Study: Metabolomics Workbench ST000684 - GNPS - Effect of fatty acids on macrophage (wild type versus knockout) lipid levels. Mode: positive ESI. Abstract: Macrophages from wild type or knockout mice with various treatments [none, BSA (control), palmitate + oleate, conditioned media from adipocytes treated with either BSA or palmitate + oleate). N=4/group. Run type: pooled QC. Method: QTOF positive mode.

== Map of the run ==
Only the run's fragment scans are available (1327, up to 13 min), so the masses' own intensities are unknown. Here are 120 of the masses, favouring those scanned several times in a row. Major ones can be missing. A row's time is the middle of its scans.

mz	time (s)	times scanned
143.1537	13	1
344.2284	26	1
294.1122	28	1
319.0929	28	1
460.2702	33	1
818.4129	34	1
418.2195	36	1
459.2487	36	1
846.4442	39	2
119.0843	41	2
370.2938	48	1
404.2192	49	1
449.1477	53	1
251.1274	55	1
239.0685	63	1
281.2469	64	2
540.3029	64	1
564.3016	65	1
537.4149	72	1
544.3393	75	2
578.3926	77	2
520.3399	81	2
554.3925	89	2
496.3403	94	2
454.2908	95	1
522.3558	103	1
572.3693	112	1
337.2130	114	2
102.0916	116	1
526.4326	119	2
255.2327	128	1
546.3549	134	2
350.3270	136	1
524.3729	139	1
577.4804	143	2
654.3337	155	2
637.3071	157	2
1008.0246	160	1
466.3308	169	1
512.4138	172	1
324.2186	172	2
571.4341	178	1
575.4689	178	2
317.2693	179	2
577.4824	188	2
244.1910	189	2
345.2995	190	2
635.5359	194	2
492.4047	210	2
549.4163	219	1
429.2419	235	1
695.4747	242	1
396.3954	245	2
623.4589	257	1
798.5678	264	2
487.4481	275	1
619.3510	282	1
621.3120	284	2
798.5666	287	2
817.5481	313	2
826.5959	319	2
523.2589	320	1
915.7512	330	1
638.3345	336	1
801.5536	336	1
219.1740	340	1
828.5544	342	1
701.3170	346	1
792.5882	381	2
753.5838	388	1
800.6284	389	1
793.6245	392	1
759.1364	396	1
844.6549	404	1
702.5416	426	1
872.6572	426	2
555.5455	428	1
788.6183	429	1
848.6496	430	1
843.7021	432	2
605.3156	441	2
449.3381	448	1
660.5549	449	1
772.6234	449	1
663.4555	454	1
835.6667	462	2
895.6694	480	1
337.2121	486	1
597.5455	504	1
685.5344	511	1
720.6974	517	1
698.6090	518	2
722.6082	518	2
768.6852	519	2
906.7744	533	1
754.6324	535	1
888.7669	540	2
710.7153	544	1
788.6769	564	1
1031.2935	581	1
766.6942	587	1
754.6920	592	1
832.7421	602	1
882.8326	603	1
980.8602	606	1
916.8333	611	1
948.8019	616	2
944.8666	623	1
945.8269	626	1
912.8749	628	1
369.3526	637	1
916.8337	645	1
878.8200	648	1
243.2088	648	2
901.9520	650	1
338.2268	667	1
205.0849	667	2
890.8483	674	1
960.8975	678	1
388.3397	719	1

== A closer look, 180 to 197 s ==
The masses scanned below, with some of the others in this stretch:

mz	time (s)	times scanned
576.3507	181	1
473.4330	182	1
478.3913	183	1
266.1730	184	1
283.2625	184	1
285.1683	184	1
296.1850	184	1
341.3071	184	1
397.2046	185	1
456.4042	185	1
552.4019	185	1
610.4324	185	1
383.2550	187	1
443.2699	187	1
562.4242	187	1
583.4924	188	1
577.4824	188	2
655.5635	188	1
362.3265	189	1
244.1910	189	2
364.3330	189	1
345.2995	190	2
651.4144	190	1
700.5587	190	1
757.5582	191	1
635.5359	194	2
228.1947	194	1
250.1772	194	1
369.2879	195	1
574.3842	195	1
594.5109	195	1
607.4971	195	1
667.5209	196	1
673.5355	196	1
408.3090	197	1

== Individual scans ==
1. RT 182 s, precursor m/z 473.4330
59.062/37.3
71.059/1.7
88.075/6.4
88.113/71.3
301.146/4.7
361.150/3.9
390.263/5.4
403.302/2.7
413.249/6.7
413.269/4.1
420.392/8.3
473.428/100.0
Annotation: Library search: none. No confident formula. Low-mass fragments fit 88.113 C5H14N+, 88.075 C4H10NO+.

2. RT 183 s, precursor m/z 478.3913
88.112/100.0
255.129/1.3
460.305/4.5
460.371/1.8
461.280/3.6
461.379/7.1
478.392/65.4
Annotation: Ion formula C29H52NO4+; adduct and structure open. This scan alone may not settle the call.
Peaks: 88.112 C5H14N+ | 478.392 C29H52NO4+ precursor

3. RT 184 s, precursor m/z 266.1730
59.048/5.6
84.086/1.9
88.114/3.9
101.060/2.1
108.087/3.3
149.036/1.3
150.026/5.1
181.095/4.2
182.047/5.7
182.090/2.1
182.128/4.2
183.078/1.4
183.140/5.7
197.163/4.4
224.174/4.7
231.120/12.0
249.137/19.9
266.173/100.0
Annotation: Ion formula C13H25NNaO3+; adduct and structure open. Another ion of the same compound would help confirm this.

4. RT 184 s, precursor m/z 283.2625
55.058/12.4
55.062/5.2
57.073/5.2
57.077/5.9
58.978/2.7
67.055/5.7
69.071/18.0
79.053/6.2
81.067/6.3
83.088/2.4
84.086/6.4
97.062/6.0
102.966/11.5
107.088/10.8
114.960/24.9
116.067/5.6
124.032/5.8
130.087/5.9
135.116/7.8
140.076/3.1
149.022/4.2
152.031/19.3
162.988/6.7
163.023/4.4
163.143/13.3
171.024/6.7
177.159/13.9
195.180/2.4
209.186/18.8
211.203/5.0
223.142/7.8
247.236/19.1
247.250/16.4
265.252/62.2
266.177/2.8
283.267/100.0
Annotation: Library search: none. No confident formula. Neutral losses: H2O to 265.252. Low-mass fragments fit 69.071 C5H9+, 67.055 C5H7+.

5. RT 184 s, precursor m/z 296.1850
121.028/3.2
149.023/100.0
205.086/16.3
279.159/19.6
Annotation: [M+NH4]+ of C16H22O4; probably Dibutyl phthalate, CCCCOC(=O)c1ccccc1C(=O)OCCCC or a near isomer. Class: Benzene and substituted derivatives.
Structure candidates for C16H22O4 [M+NH4]+, most likely first: Dibutyl phthalate, CCCCOC(=O)c1ccccc1C(=O)OCCCC 0.45 | Diisobutyl phthalate, CC(C)COC(=O)c1ccccc1C(=O)OCC(C)C 0.03 | not listed 0.52
Peaks: 149.023 C8H5O3+ | 279.159 C16H23O4+ loss of NH3

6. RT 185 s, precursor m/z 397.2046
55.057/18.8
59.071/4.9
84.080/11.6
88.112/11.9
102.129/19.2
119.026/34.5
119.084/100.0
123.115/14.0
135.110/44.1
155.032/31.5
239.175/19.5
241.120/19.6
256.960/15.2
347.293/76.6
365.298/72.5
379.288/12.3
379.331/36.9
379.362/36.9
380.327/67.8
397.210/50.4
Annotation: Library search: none. No confident formula. Low-mass fragments fit 102.129 C6H16N+, 88.112 C5H14N+, 84.080 C5H10N+.

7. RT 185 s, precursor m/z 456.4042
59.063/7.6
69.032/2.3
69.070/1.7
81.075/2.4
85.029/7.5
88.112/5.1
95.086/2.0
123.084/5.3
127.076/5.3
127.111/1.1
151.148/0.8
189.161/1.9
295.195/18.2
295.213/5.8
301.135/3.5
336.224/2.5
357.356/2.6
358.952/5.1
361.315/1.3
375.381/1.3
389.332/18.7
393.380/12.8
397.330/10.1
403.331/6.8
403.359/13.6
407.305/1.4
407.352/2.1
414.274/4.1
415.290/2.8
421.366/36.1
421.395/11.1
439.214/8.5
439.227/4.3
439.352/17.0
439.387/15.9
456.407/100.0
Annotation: Ion formula probably C27H54NO4+.

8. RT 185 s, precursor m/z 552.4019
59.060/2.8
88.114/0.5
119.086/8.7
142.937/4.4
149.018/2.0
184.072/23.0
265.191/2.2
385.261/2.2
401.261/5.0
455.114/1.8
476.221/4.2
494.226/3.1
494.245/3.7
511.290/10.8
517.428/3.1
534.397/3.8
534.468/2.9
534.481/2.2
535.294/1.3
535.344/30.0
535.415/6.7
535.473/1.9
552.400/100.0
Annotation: Ion formula probably C28H59NO7P+. This scan alone may not settle the call.

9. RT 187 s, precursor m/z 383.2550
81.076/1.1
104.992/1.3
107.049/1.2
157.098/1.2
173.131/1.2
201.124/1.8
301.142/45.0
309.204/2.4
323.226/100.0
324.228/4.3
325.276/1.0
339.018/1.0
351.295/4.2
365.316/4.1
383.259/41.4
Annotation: Ion formula probably C20H40KO4+. Another ion of the same compound would help confirm this.

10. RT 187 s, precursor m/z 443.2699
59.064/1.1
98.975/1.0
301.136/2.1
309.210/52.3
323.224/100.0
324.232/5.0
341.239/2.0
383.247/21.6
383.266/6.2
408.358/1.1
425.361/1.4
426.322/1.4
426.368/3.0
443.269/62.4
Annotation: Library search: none. Ranked ion formulas (unconfirmed): C29H35N2O2+, score 0.49. Neutral losses: C2H4O2 to 383.247.

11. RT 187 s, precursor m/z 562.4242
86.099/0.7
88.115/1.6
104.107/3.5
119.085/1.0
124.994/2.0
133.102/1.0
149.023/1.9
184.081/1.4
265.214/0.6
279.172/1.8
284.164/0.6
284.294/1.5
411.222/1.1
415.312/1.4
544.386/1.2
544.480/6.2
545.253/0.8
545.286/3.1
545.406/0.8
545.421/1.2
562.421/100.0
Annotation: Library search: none. No confident formula. Low-mass fragments fit 133.102 C10H13+, 119.085 C9H11+, 104.107 C5H14NO+.

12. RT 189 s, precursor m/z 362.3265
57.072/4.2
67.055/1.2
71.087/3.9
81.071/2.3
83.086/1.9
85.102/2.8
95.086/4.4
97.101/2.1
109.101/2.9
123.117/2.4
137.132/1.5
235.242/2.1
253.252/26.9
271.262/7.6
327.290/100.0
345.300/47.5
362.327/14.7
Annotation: Probably MG 17:0, C20H40O4, as [M+NH4]+.
Peaks: 95.086 C7H11+ | 253.252 C17H33O+ | 271.262 C17H35O2+ loss of C3H9NO2 | 327.290 C20H39O3+ loss of H2O + NH3 | 345.300 C20H41O4+ loss of NH3 | 362.327 C20H44NO4+ precursor

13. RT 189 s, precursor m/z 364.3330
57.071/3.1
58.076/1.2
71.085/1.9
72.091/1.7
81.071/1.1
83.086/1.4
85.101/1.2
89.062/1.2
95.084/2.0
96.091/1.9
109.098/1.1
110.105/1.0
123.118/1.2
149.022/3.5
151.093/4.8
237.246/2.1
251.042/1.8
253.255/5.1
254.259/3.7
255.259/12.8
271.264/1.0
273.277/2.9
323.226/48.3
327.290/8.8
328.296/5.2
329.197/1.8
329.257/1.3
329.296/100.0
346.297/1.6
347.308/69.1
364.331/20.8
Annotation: Ion formula probably C20H47NO2P+. Another ion of the same compound would help confirm this.
Peaks: 347.308 C20H44O2P+ loss of NH3 | 364.331 C20H47NO2P+ precursor

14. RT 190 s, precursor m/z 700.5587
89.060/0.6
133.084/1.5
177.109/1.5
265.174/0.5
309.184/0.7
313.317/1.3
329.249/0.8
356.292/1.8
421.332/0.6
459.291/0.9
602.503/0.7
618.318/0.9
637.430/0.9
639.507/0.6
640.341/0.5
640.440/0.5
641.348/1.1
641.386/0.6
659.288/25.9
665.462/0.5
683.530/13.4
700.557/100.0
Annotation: Ion formula probably C36H78NO11+.

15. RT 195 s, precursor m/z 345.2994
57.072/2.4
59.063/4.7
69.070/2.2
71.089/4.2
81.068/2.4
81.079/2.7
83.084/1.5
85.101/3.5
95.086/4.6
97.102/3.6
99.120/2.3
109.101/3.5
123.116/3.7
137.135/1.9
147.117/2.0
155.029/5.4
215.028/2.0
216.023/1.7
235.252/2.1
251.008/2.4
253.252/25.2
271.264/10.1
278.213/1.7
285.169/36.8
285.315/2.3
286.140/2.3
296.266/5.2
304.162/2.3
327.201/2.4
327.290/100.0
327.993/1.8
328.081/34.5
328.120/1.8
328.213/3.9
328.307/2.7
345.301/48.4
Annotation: Appears at about the same time as scan 12, and together they fit one molecule, C20H40O4, as [M+NH4]+ there and [M+H]+ here. That would make the ion C20H41O4+.
Peaks: 95.086 C7H11+ | 253.252 C17H33O+ loss of C3H8O3 | 271.264 C17H35O2+ loss of C3H6O2 | 327.290 C20H39O3+ loss of H2O | 345.301 C20H41O4+ precursor

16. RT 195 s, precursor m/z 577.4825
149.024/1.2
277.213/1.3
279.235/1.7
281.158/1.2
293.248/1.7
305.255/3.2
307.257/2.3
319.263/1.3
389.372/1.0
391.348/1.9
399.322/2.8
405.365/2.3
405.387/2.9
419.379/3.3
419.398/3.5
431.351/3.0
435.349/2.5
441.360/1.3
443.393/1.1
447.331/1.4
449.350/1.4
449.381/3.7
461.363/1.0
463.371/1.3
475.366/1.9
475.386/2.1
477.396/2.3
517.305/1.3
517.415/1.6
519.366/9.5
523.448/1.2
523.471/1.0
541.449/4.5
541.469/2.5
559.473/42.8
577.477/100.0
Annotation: Ion formula probably C36H65O5+. This scan alone may not settle the call.
Peaks: 293.248 C19H33O2+ | 431.351 C28H47O3+ | 477.396 C30H53O4+ | 559.473 C36H63O4+ loss of H2O | 577.477 C36H65O5+ precursor

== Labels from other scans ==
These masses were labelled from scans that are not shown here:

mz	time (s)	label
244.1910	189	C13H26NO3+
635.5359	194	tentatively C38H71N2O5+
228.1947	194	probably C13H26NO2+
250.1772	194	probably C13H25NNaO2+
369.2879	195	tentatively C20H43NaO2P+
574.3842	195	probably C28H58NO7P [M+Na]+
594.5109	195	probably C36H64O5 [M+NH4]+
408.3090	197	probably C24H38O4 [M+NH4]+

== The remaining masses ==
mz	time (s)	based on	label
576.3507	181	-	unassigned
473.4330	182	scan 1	unassigned
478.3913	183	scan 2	probably C29H52NO4+
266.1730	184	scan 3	probably C13H25NNaO3+
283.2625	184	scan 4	unassigned
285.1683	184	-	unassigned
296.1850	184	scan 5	likely Dibutyl phthalate or an isomer, C16H22O4 [M+NH4]+, usually a lab contaminant
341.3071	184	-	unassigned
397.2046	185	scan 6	unassigned
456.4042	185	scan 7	tentatively C27H54NO4+
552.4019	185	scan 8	tentatively C28H59NO7P+
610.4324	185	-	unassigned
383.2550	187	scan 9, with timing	probably [M+K]+ of the molecule that gives 362.3265 (likely MG 17:0)
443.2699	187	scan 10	unassigned
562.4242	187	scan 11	unassigned
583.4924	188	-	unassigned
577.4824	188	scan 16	tentatively C36H65O5+
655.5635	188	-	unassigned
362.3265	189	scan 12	likely MG 17:0, C20H40O4 [M+NH4]+
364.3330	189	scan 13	tentatively C20H47NO2P+
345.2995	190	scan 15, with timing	probably [M+H]+ of the molecule that gives 362.3265 (likely MG 17:0)
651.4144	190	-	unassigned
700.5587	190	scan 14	tentatively C36H78NO11+
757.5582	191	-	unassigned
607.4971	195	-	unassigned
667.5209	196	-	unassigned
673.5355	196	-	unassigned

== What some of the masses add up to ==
- At 189 s, 3 masses probably come from one molecule, likely MG 17:0 (C20H40O4): 362.3265 [M+NH4]+, 345.2995 [M+H]+ and 383.2550 [M+K]+.